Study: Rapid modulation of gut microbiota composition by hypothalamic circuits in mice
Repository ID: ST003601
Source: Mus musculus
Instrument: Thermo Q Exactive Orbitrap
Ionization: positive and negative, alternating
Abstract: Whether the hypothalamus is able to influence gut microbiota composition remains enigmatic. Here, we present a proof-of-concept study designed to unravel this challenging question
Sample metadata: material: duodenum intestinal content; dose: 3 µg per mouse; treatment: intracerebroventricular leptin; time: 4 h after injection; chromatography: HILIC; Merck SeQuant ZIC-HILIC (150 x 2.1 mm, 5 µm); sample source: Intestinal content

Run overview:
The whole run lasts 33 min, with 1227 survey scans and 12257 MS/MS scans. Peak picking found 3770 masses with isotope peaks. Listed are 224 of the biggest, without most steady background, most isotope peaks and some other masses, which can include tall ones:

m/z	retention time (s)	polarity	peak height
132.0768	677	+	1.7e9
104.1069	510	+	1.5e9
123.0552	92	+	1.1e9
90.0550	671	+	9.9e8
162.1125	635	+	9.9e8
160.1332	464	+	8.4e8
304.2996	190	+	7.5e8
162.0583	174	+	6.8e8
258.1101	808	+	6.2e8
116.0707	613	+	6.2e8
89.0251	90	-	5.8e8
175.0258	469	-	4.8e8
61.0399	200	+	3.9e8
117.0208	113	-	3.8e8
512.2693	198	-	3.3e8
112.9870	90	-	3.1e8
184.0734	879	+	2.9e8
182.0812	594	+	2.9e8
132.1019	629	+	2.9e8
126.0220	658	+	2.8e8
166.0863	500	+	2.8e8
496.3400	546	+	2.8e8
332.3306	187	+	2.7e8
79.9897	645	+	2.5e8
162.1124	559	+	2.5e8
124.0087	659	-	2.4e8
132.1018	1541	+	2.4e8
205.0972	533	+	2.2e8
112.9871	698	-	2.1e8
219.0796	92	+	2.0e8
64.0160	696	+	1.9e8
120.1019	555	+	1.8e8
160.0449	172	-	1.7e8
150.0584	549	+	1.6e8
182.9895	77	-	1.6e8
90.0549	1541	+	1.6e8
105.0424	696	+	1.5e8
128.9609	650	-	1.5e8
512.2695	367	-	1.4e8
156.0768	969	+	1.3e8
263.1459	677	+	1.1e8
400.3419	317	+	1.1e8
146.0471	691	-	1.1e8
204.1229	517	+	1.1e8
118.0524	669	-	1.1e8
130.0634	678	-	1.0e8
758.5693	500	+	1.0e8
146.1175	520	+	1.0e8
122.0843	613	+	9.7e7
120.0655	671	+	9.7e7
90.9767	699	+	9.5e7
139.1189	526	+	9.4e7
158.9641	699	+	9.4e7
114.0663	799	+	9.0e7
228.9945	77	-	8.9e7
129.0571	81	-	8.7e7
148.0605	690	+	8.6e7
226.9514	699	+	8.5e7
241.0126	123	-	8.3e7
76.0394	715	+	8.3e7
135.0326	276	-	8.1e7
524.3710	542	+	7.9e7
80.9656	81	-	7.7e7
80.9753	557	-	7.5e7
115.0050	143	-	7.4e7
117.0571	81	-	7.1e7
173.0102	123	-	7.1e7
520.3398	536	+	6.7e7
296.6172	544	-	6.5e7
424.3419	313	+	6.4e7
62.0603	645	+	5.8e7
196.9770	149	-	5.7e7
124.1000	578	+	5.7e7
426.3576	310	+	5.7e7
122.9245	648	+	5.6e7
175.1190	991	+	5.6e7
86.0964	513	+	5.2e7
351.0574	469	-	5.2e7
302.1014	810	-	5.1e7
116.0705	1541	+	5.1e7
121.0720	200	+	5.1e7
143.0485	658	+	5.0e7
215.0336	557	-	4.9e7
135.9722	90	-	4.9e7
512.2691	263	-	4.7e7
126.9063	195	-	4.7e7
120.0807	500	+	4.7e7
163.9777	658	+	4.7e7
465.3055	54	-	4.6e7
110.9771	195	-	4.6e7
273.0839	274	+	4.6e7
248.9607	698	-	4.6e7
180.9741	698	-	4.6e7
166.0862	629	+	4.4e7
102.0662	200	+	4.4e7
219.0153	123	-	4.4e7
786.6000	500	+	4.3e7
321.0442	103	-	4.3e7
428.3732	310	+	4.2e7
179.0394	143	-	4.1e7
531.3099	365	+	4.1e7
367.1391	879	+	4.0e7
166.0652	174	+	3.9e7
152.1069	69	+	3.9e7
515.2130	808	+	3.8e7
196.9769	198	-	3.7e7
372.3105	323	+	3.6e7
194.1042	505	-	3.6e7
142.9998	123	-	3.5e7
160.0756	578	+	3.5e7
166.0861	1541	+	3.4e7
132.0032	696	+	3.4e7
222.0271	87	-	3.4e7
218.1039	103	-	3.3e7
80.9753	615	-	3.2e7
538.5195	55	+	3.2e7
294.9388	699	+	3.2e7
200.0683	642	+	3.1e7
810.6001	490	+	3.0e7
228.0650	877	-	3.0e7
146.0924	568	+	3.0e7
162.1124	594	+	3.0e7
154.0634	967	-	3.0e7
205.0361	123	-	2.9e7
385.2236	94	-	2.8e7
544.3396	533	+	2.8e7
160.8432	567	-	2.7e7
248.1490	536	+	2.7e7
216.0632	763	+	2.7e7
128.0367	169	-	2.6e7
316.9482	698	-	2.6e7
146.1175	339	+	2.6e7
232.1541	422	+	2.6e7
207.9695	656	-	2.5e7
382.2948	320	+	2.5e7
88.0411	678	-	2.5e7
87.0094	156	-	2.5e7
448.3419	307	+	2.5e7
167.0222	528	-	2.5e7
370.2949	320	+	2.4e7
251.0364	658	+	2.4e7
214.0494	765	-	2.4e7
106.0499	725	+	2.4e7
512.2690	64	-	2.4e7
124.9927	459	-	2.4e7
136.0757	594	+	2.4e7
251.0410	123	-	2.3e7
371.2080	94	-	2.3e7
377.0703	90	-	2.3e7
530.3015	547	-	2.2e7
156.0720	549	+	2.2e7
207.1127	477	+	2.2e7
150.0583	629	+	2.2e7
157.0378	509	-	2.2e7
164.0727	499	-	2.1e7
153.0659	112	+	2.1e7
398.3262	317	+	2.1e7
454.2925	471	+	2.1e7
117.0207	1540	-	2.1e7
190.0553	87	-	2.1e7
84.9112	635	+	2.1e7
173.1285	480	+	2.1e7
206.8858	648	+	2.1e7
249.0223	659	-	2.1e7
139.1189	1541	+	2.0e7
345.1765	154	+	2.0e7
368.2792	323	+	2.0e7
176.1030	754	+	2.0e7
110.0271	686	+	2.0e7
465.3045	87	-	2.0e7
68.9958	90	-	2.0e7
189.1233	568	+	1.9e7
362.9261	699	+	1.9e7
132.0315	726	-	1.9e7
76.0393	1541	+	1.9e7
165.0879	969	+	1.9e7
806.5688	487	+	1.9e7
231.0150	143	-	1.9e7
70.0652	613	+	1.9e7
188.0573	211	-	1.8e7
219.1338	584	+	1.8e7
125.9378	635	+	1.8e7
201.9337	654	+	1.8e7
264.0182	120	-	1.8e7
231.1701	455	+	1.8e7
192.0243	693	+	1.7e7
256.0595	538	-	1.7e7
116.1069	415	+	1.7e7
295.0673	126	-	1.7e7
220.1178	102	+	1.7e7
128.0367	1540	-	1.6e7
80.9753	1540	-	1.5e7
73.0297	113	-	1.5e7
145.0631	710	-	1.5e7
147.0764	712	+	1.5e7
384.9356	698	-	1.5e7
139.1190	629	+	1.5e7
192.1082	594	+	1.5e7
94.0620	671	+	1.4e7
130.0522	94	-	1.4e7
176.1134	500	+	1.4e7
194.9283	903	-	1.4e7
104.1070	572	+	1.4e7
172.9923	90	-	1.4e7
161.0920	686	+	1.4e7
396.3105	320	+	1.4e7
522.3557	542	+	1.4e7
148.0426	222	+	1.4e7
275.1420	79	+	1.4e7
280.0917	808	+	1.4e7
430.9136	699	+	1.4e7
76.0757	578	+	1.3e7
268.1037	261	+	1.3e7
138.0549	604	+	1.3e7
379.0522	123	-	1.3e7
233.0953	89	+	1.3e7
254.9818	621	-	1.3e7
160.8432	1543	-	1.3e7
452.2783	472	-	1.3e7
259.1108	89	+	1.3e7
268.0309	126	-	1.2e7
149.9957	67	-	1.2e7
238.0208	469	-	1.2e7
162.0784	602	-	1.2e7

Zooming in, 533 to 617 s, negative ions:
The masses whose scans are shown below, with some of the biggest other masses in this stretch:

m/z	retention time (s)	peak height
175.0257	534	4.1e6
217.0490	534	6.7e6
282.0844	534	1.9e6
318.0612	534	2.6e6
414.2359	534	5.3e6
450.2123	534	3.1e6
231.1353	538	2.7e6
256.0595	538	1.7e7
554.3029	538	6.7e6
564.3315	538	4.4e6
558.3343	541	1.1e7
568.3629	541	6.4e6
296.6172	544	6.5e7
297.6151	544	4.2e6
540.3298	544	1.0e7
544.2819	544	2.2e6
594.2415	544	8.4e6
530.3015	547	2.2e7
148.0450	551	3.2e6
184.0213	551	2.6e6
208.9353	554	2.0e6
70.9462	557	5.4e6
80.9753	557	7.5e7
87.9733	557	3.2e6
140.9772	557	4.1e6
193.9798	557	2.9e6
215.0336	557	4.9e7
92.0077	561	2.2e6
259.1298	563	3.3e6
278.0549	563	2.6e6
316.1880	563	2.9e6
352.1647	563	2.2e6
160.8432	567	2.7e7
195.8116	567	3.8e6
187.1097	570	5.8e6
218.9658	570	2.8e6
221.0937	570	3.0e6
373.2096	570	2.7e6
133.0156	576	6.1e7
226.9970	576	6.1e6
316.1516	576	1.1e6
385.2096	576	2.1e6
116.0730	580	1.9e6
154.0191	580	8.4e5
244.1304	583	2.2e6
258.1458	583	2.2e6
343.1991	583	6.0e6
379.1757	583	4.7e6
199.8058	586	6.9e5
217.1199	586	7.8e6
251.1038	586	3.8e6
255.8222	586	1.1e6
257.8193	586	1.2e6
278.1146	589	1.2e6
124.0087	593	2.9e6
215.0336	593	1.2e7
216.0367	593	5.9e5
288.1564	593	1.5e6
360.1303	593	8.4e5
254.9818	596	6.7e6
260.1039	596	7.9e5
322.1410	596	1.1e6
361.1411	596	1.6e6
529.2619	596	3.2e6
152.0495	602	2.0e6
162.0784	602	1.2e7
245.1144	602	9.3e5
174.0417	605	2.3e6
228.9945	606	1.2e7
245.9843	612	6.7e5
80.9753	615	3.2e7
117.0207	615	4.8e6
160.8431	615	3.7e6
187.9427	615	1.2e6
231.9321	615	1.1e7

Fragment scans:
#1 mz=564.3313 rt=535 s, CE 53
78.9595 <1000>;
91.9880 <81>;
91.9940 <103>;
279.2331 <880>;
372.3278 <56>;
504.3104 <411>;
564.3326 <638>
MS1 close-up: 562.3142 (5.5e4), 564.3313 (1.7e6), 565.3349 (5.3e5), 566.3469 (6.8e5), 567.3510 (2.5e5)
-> lysophosphatidylcholine; LPC 18:2; C26H50NO7P; [M+HCOO]-.
Peak formulas, by exact mass: 78.9595: O3P-; 279.2331: C18H31O2-; 372.3278: C25H42NO-; 504.3104: C25H47NO7P- (loss of C2H4O2); 564.3326: precursor

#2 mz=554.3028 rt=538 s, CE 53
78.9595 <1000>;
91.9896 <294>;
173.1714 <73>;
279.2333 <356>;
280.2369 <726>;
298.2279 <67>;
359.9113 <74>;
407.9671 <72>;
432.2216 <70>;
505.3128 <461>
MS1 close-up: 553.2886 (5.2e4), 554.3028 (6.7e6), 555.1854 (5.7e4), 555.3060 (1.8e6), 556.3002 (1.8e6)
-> Elutes with scan 1, and the two masses fit one molecule, C26H50NO7P, as [M+HCOO]- there and [M+Cl]- here. A weak lead: LPC 18:2, C26H50NO7P, [M+Cl]-. A better scan would help confirm this. (p = 0.66).
Peak formulas, by exact mass: 279.2333: C18H31O2-

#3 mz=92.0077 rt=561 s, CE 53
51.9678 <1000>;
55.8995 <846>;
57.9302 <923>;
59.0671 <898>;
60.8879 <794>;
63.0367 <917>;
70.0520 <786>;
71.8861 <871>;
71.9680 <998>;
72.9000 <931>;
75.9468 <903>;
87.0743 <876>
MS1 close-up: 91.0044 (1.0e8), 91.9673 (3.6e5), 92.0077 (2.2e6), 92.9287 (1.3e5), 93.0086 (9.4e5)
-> Likely inorganic or metal-containing ion. (p = 0.65)

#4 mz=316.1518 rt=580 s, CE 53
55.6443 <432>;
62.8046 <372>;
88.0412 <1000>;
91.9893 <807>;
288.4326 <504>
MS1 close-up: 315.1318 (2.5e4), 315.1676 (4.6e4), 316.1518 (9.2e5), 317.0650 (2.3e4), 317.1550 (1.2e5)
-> Ion formula C13H22N3O6-; adduct and structure open. A better scan would help confirm this.

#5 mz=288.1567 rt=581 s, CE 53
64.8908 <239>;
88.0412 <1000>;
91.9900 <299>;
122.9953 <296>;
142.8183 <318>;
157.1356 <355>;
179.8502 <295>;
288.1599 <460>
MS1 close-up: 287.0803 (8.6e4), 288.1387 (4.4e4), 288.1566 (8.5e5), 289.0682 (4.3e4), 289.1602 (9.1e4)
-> Likely formula C12H23N3O5 ([M-H]-, ion C12H22N3O5-). A better scan would help confirm this. (p = 0.89).
Peak formulas, by exact mass: 88.0412: C3H6NO2-; 157.1356: C8H17N2O-; 288.1599: precursor

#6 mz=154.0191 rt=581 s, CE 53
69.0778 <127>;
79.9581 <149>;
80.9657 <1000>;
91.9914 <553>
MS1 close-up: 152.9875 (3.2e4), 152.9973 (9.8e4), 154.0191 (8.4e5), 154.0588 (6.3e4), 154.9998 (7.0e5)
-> Best ion formula, uncertain: C3H8NO4S-. (p = 0.51).
Peak formulas, by exact mass: 80.9657: HO3S- (loss of C3H7NO)

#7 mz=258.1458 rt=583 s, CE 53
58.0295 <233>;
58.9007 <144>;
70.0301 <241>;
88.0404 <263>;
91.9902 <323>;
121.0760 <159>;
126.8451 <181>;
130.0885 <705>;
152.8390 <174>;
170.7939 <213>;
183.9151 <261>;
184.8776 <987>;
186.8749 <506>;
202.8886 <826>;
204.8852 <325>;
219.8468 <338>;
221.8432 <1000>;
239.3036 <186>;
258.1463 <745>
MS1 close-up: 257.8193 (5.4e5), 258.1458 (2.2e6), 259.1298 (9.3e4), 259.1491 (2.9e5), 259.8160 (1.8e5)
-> Likely inorganic or metal-containing ion. (p = 0.80)

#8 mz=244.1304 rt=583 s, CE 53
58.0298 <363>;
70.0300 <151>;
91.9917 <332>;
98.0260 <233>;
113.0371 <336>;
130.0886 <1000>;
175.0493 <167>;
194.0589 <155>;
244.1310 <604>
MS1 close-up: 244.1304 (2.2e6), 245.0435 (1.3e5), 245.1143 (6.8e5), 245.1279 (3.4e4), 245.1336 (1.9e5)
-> Ion formula C10H18N3O4-; adduct and structure open.

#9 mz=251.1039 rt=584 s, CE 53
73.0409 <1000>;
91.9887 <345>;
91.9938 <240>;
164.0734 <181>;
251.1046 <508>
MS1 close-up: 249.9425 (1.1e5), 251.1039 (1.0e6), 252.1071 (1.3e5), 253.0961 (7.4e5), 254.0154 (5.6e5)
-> Best ion formula, uncertain: C12H15N2O4-. A better scan would help confirm this. (p = 0.71).
Peak formulas, by exact mass: 73.0409: C2H5N2O-; 251.1046: precursor
Structure candidates for C12H16N2O4 [M-H]-, most likely first: Ser-phe, NC(CO)C(=O)NC(Cc1ccccc1)C(=O)O 10%; none of these 90%

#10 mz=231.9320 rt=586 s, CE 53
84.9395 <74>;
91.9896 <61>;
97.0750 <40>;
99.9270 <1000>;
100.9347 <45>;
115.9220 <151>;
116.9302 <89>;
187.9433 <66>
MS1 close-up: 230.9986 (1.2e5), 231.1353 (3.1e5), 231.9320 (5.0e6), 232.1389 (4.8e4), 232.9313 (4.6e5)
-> Likely inorganic or metal-containing ion. (p = 0.80)

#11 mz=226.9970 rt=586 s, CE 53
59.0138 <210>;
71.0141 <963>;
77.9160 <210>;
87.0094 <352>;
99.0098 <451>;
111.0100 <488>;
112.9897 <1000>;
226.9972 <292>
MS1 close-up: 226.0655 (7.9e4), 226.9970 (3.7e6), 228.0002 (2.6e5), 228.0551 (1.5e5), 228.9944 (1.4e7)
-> Small ions: 71.0141 C3H3O2-, 59.0138 C2H3O2-. No formula scored well. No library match.

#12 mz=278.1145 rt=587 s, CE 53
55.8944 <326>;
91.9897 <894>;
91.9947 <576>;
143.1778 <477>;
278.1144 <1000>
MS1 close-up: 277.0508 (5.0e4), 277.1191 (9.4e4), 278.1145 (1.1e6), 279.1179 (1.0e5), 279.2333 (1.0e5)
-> Best ion formula, uncertain: C13H16N3O4-. A better scan would help confirm this.

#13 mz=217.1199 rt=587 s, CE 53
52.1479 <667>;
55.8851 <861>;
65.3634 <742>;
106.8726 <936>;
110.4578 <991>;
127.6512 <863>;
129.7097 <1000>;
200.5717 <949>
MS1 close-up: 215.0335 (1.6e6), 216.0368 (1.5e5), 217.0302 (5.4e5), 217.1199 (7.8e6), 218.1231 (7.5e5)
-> Ion formula C9H17N2O4-; adduct and structure open. A better scan would help confirm this. Much of the strong signal is not assigned to this ion.

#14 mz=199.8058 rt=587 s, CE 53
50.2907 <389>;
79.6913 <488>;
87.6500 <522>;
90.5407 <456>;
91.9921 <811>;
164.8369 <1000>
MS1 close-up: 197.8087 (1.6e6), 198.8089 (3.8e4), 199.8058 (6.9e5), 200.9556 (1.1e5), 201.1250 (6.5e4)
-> Likely inorganic or metal-containing ion. A better scan would help confirm this. (p = 0.75)

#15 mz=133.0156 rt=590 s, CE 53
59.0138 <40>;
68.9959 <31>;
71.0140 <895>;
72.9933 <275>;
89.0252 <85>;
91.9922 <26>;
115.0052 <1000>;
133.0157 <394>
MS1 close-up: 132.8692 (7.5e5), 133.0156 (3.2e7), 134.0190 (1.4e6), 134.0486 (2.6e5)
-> Best ion formula, uncertain: C5HN4O-. A better scan would help confirm this.

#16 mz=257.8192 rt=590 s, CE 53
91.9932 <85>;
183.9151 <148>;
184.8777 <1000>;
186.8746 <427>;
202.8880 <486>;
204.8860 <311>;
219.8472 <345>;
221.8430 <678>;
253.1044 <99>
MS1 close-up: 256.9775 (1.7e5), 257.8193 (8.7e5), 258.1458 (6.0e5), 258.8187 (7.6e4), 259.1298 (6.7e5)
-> Likely inorganic or metal-containing ion. (p = 0.80)

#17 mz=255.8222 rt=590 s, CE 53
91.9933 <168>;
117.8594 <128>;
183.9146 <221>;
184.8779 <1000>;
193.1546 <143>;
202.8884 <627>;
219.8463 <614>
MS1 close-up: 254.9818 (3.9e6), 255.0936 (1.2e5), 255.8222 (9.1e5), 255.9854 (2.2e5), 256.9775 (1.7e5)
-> Likely inorganic or metal-containing ion. (p = 0.80)

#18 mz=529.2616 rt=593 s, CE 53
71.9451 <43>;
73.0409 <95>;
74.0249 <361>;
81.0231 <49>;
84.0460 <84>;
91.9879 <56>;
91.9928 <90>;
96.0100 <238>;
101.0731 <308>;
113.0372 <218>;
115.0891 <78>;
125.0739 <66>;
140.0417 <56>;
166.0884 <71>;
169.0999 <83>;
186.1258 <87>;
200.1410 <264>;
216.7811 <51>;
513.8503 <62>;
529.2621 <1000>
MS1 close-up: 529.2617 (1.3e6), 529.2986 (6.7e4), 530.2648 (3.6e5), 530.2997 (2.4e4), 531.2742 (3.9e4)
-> Small ions: 84.0460 C4H6NO-, 74.0249 C2H4NO2-, 73.0409 C2H5N2O-. No formula scored well. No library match.

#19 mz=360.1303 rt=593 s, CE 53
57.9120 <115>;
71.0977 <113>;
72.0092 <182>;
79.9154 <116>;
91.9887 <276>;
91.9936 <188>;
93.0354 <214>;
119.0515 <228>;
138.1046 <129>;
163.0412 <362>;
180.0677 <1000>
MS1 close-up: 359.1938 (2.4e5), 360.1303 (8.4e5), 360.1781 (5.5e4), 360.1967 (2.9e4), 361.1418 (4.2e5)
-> Formula candidates: C16H21ClF2N3O2- 0.81. If right, neutral C16H22ClF2N3O2, [M-H]-. If C16H21ClF2N3O2-: assigned ions: 119.0515 C5H8FO2-, 72.0092 C2H2NO2-. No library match.

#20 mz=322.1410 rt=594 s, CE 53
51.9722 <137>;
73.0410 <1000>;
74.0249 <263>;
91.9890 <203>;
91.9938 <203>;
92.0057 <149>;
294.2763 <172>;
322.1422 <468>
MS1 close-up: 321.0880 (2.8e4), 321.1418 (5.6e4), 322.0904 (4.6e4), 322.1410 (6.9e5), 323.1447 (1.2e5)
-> Small ions: 74.0249 C2H4NO2-, 73.0410 C2H5N2O-. Formula candidates: C15H20N3O5- 0.14. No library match.

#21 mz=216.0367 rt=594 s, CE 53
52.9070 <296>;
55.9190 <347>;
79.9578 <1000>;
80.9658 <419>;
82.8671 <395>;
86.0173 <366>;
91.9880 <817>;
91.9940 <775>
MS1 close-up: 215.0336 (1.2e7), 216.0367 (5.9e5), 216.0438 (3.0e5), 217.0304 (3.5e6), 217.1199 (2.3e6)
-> Likely inorganic or metal-containing ion. (p = 0.65)

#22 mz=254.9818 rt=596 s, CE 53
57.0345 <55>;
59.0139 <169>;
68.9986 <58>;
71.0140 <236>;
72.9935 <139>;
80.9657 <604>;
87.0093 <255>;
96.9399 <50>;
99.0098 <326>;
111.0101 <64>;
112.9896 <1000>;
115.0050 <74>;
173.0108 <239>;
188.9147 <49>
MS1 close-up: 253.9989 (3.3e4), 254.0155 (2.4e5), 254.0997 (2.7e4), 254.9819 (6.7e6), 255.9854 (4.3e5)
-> Likely formula C6H8O9S ([M-H]-, ion C6H7O9S-). (p = 0.71).
Peak formulas, by exact mass: 57.0345: C3H5O-; 59.0139: C2H3O2-; 68.9986: C3HO2-; 71.0140: C3H3O2-; 72.9935: C2HO3-; 80.9657: HO3S-; 87.0093: C3H3O3-; 99.0098: C4H3O3-
Structure candidates for C6H8O9S [M-H]-, most likely first: ascorbic acid 2-sulfate, O=C1OC(C(O)CO)C(O)=C1OS(=O)(=O)O 21%; Ascorbic acid 3-sulfate, O=C1OC(C(O)CO)C(OS(=O)(=O)O)=C1O 8%; O=C1OC(C(O)CO)(S(=O)(=O)O)C(O)=C1O 5%; none of these 66%

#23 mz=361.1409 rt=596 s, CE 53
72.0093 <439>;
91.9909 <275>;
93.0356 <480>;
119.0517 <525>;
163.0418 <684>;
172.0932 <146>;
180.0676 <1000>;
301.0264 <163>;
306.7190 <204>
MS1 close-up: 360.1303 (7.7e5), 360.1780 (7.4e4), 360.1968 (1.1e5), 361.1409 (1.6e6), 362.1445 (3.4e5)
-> Ion formula C18H21N2O6-; adduct and structure open. (p = 0.92). Likely class: Carboxylic acids and derivatives.
Peak formulas, by exact mass: 72.0093: C2H2NO2-; 93.0356: C6H5O-; 180.0676: C9H10NO3-

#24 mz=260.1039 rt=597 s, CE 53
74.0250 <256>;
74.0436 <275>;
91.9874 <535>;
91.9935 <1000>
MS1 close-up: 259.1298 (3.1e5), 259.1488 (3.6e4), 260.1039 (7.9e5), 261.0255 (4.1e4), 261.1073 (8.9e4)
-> Best ion formula, uncertain: C13H14N3O3-. This ion alone may not settle the call. Much of the strong signal is not assigned to this ion.

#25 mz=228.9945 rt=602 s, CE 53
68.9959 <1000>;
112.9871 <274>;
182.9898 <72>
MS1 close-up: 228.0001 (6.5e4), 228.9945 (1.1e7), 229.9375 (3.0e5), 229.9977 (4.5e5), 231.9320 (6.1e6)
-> Best ion formula, uncertain: C4H3F6O4-. (p = 0.84).
Peak formulas, by exact mass: 68.9959: CF3-; 182.9898: C3HF6O2- (loss of CH2O2)

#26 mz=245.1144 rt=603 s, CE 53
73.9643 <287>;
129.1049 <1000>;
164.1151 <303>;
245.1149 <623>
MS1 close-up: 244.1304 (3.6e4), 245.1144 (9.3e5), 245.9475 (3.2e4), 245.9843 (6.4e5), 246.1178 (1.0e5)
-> Ion formula C10H17N2O5-; adduct and structure open. A better scan would help confirm this. Much of the strong signal is not assigned to this ion.

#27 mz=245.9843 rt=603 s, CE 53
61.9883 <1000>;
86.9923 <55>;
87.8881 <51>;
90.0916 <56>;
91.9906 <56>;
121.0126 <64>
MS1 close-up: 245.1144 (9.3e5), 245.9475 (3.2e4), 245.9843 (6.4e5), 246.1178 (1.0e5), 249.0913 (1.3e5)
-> Formula candidates: C4H9NO7PS- 0.67. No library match.

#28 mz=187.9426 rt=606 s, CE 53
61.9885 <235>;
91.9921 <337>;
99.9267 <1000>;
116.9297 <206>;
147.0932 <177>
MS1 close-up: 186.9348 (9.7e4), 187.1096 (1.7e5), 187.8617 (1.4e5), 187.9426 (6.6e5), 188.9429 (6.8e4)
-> Likely inorganic or metal-containing ion. A better scan would help confirm this. (p = 0.78)

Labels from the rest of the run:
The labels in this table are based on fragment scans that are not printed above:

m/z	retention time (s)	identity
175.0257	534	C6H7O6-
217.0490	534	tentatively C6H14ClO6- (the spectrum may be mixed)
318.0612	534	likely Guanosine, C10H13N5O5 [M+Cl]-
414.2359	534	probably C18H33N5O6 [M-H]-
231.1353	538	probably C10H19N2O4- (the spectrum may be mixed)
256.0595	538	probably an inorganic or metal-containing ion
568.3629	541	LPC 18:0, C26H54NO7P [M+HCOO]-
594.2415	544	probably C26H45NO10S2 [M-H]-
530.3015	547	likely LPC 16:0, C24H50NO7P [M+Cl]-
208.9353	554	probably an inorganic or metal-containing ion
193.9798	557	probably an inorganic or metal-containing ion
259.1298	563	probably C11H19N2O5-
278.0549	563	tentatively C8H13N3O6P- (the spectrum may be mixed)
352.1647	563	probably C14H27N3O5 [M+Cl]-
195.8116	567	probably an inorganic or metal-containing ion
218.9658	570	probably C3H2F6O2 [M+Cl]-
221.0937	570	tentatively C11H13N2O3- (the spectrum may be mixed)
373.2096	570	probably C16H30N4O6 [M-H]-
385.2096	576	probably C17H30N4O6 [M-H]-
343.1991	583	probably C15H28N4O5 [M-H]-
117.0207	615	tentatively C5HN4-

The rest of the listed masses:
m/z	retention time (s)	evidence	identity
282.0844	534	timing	probably [M-H]- of the molecule that gives 318.0612 (likely Guanosine)
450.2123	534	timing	probably [M+Cl]- of the molecule that gives 414.2359 (C18H33N5O6)
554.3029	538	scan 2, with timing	probably [M+Cl]- of the molecule that gives 564.3315 (LPC 18:2)
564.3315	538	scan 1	LPC 18:2, C26H50NO7P [M+HCOO]-
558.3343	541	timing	probably [M+Cl]- of the molecule that gives 568.3629 (LPC 18:0)
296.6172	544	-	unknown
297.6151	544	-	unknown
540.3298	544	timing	probably [M+HCOO]- of the molecule that gives 530.3015 (likely LPC 16:0)
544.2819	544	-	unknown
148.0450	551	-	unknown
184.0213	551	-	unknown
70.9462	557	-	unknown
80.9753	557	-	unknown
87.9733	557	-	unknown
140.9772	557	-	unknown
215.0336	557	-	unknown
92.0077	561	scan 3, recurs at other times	probably an inorganic or metal-containing ion (perhaps background, or a peak's tail)
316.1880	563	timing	probably [M-H]- of the molecule that gives 352.1647 (C14H27N3O5)
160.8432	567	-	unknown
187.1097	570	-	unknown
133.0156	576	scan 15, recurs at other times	tentatively C5HN4O- (perhaps background, or a peak's tail)
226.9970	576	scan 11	unknown
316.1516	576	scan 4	probably C13H22N3O6-
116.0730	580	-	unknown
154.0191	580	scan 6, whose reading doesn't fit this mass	unknown
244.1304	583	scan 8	probably C10H18N3O4-
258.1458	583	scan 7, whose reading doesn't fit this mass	unknown
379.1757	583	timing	probably [M+Cl]- of the molecule that gives 343.1991 (C15H28N4O5)
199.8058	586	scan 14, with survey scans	probably an isotope peak of 197.8087
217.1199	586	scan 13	probably C9H17N2O4- (the spectrum may be mixed)
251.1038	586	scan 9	tentatively C12H15N2O4-
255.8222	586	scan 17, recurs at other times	probably an inorganic or metal-containing ion (perhaps background, or a peak's tail)
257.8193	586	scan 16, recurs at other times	probably an inorganic or metal-containing ion (perhaps background, or a peak's tail)
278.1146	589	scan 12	tentatively C13H16N3O4-
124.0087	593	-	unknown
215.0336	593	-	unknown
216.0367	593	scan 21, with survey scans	probably an isotope peak of 215.0336
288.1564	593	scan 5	probably C12H23N3O5 [M-H]-
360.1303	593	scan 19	unknown
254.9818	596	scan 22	probably C6H8O9S [M-H]-
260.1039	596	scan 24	tentatively C13H14N3O3- (the spectrum may be mixed)
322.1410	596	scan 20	unknown
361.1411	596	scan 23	C18H21N2O6-
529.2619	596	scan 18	unknown
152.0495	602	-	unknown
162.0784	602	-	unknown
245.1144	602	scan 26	probably C10H17N2O5- (the spectrum may be mixed)
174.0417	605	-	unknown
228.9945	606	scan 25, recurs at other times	tentatively C4H3F6O4- (perhaps background, or a peak's tail)
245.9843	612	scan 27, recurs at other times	unknown (perhaps background, or a peak's tail)
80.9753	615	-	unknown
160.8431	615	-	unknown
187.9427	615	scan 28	probably an inorganic or metal-containing ion
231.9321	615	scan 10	probably an inorganic or metal-containing ion

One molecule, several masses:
- At 534 s, 2 masses probably come from one molecule, likely Guanosine (C10H13N5O5): 318.0612 [M+Cl]- and 282.0844 [M-H]-.
- At 534 s, 2 masses probably come from one molecule, C18H33N5O6: 414.2359 [M-H]- and 450.2123 [M+Cl]-.
- At 538 s, 2 masses probably come from one molecule, LPC 18:2 (C26H50NO7P): 564.3315 [M+HCOO]- and 554.3029 [M+Cl]-.
- At 541 s, 2 masses probably come from one molecule, LPC 18:0 (C26H54NO7P): 568.3629 [M+HCOO]- and 558.3343 [M+Cl]-.
- At 547 s, 2 masses probably come from one molecule, likely LPC 16:0 (C24H50NO7P): 530.3015 [M+Cl]- and 540.3298 [M+HCOO]-.
- At 563 s, 2 masses probably come from one molecule, C14H27N3O5: 352.1647 [M+Cl]- and 316.1880 [M-H]-.
- At 583 s, 2 masses probably come from one molecule, C15H28N4O5: 343.1991 [M-H]- and 379.1757 [M+Cl]-.